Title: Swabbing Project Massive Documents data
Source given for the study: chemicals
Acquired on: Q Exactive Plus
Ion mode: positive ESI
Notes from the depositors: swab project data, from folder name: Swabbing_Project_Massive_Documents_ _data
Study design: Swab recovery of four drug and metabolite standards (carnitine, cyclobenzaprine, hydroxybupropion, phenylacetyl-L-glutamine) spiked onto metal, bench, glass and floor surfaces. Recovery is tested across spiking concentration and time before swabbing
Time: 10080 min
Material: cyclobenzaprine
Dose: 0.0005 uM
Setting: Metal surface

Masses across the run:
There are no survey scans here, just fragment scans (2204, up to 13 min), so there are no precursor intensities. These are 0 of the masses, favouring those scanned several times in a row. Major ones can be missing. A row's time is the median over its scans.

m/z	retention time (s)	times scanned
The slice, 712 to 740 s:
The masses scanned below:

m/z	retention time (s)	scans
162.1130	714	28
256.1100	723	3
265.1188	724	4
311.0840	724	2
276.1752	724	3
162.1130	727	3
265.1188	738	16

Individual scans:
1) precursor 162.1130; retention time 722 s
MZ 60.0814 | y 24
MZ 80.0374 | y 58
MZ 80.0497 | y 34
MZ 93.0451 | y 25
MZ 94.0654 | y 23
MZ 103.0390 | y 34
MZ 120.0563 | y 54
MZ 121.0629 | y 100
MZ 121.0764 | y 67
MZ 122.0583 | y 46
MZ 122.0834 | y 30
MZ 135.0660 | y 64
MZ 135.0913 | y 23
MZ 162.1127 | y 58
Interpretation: Ion formula C7H16NO3+; adduct and structure open. A better scan would help confirm this.

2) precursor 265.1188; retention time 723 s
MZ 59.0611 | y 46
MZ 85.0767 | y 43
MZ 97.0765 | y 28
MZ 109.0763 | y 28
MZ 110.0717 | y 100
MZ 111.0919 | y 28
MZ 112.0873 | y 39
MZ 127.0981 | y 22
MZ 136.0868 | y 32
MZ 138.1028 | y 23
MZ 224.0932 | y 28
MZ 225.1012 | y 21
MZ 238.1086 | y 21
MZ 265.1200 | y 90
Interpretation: Best ion formula, uncertain: C13H17N2O4+. A better scan would help confirm this. (p = 0.85).
Annotated peaks: 265.1200: precursor | 238.1086: C12H16NO4+ (HCN lost) | 225.1012: C11H15NO4+• | 224.0932: C11H14NO4+ (C2H3N lost) | 111.0919: C6H11N2+ | 109.0763: C6H9N2+ | 97.0765: C5H9N2+ | 85.0767: C4H9N2+ | 59.0611: C2H7N2+

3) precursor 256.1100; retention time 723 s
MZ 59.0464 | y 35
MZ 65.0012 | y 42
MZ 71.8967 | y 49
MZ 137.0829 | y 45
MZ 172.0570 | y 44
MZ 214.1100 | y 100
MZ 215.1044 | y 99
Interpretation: Likely inorganic or metal-containing ion. A better scan would help confirm this. (p = 0.78)

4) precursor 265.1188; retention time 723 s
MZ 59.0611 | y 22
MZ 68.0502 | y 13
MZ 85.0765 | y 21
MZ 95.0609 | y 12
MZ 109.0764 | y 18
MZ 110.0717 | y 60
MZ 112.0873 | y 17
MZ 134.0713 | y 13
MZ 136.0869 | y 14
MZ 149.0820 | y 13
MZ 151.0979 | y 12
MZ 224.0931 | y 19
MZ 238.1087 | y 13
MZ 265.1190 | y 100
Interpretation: Best ion formula, uncertain: C13H17N2O4+. A better scan would help confirm this. (p = 0.85).
Annotated peaks: 265.1190: precursor | 238.1087: C12H16NO4+ (HCN lost) | 224.0931: C11H14NO4+ (C2H3N lost) | 149.0820: C6H13O4+ | 109.0764: C6H9N2+ | 95.0609: C5H7N2+ | 85.0765: C4H9N2+ | 68.0502: C4H6N+ | 59.0611: C2H7N2+

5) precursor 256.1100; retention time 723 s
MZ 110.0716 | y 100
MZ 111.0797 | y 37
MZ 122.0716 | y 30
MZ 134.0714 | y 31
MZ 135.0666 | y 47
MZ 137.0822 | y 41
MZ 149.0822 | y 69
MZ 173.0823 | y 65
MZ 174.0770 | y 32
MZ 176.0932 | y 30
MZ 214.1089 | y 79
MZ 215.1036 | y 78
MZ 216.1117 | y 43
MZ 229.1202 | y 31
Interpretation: Likely inorganic or metal-containing ion. A better scan would help confirm this. (p = 0.78)

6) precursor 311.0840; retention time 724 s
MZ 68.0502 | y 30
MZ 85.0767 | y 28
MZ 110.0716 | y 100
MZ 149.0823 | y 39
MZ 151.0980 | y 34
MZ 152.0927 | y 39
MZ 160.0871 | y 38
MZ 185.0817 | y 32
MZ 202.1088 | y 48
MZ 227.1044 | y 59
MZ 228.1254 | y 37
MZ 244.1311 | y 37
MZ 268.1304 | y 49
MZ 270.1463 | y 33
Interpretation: Small ions: 85.0767 C4H9N2+, 68.0502 C4H6N+. No formula scored well. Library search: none.

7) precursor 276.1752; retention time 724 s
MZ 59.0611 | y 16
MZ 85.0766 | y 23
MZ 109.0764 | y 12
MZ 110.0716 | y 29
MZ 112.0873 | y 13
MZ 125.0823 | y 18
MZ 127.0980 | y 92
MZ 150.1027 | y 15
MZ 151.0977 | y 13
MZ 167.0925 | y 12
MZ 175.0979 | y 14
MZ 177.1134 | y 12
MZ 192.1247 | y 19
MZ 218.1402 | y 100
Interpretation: Small ions: 85.0766 C4H9N2+, 59.0611 C2H7N2+. No formula scored well. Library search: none.

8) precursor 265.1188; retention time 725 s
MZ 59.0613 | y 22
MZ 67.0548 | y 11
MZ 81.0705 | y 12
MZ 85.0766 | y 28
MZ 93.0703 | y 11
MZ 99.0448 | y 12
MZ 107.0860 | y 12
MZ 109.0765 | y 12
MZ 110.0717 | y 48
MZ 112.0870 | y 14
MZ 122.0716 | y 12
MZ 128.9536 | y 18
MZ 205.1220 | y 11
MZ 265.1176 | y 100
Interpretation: Best ion formula, uncertain: C13H17N2O4+. A better scan would help confirm this. (p = 0.85).
Annotated peaks: 265.1176: precursor | 122.0716: C8H10O+• | 109.0765: C6H9N2+ | 107.0860: C8H11+ | 99.0448: C5H7O2+ | 93.0703: C7H9+ | 85.0766: C4H9N2+ | 81.0705: C6H9+ | 67.0548: C5H7+ | 59.0613: C2H7N2+

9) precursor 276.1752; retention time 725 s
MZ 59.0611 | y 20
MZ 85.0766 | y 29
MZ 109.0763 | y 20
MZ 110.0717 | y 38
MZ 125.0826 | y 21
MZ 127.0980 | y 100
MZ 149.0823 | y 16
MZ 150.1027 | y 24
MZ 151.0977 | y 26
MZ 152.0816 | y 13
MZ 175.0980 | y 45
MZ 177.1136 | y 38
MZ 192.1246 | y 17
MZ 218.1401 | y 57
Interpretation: Small ions: 85.0766 C4H9N2+, 59.0611 C2H7N2+. No formula scored well. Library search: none.

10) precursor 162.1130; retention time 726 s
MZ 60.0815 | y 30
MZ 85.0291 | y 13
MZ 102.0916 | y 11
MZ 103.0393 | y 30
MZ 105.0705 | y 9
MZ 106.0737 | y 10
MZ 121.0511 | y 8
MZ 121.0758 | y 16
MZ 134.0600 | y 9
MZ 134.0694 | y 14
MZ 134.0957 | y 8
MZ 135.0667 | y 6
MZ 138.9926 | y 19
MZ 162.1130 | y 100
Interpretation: Ion formula C7H16NO3+; adduct and structure open.

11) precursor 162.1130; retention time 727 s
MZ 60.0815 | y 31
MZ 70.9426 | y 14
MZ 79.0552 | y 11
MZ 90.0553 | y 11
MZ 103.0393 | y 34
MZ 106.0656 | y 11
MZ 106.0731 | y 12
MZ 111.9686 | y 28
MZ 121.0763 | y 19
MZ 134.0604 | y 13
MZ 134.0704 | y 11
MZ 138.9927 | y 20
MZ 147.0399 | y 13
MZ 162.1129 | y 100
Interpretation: Ion formula C7H16NO3+; adduct and structure open.

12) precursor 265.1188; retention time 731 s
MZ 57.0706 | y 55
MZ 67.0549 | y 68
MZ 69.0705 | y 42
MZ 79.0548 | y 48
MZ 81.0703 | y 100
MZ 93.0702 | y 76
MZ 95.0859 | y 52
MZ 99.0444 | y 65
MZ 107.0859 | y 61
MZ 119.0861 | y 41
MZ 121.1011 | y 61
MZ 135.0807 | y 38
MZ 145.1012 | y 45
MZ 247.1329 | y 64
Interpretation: Best ion formula, uncertain: C13H17N2O4+. A better scan would help confirm this. (p = 0.83).
Annotated peaks: 145.1012: C11H13+ | 135.0807: C9H11O+ | 121.1011: C9H13+ | 119.0861: C9H11+ | 107.0859: C8H11+ | 99.0444: C5H7O2+ | 95.0859: C7H11+ | 93.0702: C7H9+ | 81.0703: C6H9+ | 79.0548: C6H7+ | 69.0705: C5H9+ | 67.0549: C5H7+ | 57.0706: C4H9+
Possible structures for C13H16N2O4 [M+H]+ (probability): Phenylacetylglutamine, NC(=O)CCC(NC(=O)Cc1ccccc1)C(=O)O, p=0.17 | none of these, p=0.83

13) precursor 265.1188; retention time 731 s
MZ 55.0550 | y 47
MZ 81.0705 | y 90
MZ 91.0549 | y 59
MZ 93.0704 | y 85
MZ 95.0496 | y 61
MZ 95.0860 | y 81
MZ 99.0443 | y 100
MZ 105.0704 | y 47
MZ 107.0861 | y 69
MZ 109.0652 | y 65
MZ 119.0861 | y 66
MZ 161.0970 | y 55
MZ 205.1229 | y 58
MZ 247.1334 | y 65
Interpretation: Best ion formula, uncertain: C13H17N2O4+. A better scan would help confirm this. (p = 0.83).
Annotated peaks: 161.0970: C11H13O+ | 119.0861: C9H11+ | 109.0652: C7H9O+ | 107.0861: C8H11+ | 105.0704: C8H9+ | 99.0443: C5H7O2+ | 95.0860: C7H11+ | 95.0496: C6H7O+ | 93.0704: C7H9+ | 91.0549: C7H7+ | 81.0705: C6H9+ | 55.0550: C4H7+
Possible structures for C13H16N2O4 [M+H]+ (probability): Phenylacetylglutamine, NC(=O)CCC(NC(=O)Cc1ccccc1)C(=O)O, p=0.17 | none of these, p=0.83

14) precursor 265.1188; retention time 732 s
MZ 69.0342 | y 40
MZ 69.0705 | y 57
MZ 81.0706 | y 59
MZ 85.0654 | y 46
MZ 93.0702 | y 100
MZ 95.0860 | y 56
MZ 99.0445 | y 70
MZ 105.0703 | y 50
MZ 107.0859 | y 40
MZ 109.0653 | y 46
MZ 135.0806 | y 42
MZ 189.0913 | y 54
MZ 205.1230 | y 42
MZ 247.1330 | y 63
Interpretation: Best ion formula, uncertain: C13H17N2O4+. A better scan would help confirm this. (p = 0.83).
Annotated peaks: 189.0913: C12H13O2+ (CH4N2O2 lost) | 135.0806: C9H11O+ | 109.0653: C7H9O+ | 107.0859: C8H11+ | 105.0703: C8H9+ | 99.0445: C5H7O2+ | 95.0860: C7H11+ | 93.0702: C7H9+ | 85.0654: C5H9O+ | 81.0706: C6H9+ | 69.0705: C5H9+ | 69.0342: C4H5O+
Possible structures for C13H16N2O4 [M+H]+ (probability): Phenylacetylglutamine, NC(=O)CCC(NC(=O)Cc1ccccc1)C(=O)O, p=0.17 | none of these, p=0.83

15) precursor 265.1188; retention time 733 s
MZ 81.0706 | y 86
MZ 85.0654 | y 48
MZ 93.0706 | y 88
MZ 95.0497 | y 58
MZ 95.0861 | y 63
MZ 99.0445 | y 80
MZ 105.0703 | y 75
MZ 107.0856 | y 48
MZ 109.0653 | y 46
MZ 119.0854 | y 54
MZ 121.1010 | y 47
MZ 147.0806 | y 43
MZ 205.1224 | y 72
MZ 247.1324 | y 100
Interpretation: Best ion formula, uncertain: C13H17N2O4+. A better scan would help confirm this. (p = 0.83).
Annotated peaks: 147.0806: C10H11O+ | 121.1010: C9H13+ | 119.0854: C9H11+ | 109.0653: C7H9O+ | 107.0856: C8H11+ | 105.0703: C8H9+ | 99.0445: C5H7O2+ | 95.0861: C7H11+ | 95.0497: C6H7O+ | 93.0706: C7H9+ | 85.0654: C5H9O+ | 81.0706: C6H9+
Possible structures for C13H16N2O4 [M+H]+ (probability): Phenylacetylglutamine, NC(=O)CCC(NC(=O)Cc1ccccc1)C(=O)O, p=0.17 | none of these, p=0.83

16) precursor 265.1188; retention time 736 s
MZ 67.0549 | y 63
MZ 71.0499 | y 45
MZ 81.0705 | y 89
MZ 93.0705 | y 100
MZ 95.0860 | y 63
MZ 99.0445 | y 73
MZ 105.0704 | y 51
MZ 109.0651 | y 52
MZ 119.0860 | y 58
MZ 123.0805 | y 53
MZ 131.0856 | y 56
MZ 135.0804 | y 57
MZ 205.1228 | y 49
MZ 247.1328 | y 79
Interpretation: Best ion formula, uncertain: C13H17N2O4+. A better scan would help confirm this. (p = 0.83).
Annotated peaks: 135.0804: C9H11O+ | 131.0856: C10H11+ | 123.0805: C8H11O+ | 119.0860: C9H11+ | 109.0651: C7H9O+ | 105.0704: C8H9+ | 99.0445: C5H7O2+ | 95.0860: C7H11+ | 93.0705: C7H9+ | 81.0705: C6H9+ | 71.0499: C4H7O+ | 67.0549: C5H7+
Possible structures for C13H16N2O4 [M+H]+ (probability): Phenylacetylglutamine, NC(=O)CCC(NC(=O)Cc1ccccc1)C(=O)O, p=0.17 | none of these, p=0.83

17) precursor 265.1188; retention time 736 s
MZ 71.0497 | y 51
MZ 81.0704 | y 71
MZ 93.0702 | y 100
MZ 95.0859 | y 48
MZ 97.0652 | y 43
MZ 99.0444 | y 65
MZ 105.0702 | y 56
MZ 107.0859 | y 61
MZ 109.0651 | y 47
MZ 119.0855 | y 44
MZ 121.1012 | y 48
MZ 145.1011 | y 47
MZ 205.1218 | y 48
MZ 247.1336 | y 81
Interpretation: Best ion formula, uncertain: C13H17N2O4+. A better scan would help confirm this. (p = 0.83).
Annotated peaks: 145.1011: C11H13+ | 121.1012: C9H13+ | 119.0855: C9H11+ | 109.0651: C7H9O+ | 107.0859: C8H11+ | 105.0702: C8H9+ | 99.0444: C5H7O2+ | 97.0652: C6H9O+ | 95.0859: C7H11+ | 93.0702: C7H9+ | 81.0704: C6H9+ | 71.0497: C4H7O+
Possible structures for C13H16N2O4 [M+H]+ (probability): Phenylacetylglutamine, NC(=O)CCC(NC(=O)Cc1ccccc1)C(=O)O, p=0.17 | none of these, p=0.83

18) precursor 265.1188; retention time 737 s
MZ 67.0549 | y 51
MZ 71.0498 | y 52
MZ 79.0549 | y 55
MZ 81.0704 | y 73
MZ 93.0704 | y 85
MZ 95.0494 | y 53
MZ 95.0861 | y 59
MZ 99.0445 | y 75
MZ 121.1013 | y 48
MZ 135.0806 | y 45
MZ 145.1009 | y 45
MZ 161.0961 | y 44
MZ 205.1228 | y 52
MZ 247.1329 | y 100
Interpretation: Best ion formula, uncertain: C13H17N2O4+. A better scan would help confirm this. (p = 0.83).
Annotated peaks: 161.0961: C11H13O+ | 145.1009: C11H13+ | 135.0806: C9H11O+ | 121.1013: C9H13+ | 99.0445: C5H7O2+ | 95.0861: C7H11+ | 95.0494: C6H7O+ | 93.0704: C7H9+ | 81.0704: C6H9+ | 79.0549: C6H7+ | 71.0498: C4H7O+ | 67.0549: C5H7+
Possible structures for C13H16N2O4 [M+H]+ (probability): Phenylacetylglutamine, NC(=O)CCC(NC(=O)Cc1ccccc1)C(=O)O, p=0.17 | none of these, p=0.83

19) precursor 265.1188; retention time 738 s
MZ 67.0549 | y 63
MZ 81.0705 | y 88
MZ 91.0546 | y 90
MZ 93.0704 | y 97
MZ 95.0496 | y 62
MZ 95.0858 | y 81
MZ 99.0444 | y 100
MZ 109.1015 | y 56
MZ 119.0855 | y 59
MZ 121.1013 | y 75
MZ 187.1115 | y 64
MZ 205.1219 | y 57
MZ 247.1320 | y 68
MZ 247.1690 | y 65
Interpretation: Best ion formula, uncertain: C13H17N2O4+. A better scan would help confirm this. (p = 0.83).
Annotated peaks: 121.1013: C9H13+ | 119.0855: C9H11+ | 109.1015: C8H13+ | 99.0444: C5H7O2+ | 95.0858: C7H11+ | 95.0496: C6H7O+ | 93.0704: C7H9+ | 91.0546: C7H7+ | 81.0705: C6H9+ | 67.0549: C5H7+
Possible structures for C13H16N2O4 [M+H]+ (probability): Phenylacetylglutamine, NC(=O)CCC(NC(=O)Cc1ccccc1)C(=O)O, p=0.17 | none of these, p=0.83

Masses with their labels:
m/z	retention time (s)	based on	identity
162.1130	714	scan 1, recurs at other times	probably C7H16NO3+ (perhaps background, or a peak's tail)
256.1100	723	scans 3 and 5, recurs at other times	probably an inorganic or metal-containing ion (perhaps background, or a peak's tail)
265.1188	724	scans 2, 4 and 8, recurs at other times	tentatively C13H17N2O4+ (perhaps background, or a peak's tail)
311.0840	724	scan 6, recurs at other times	unassigned (perhaps background, or a peak's tail)
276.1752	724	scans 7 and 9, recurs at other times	unassigned (perhaps background, or a peak's tail)
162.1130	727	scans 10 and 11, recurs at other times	probably C7H16NO3+ (perhaps background, or a peak's tail)
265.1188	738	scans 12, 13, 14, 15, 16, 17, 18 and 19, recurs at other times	tentatively C13H17N2O4+ (perhaps background, or a peak's tail)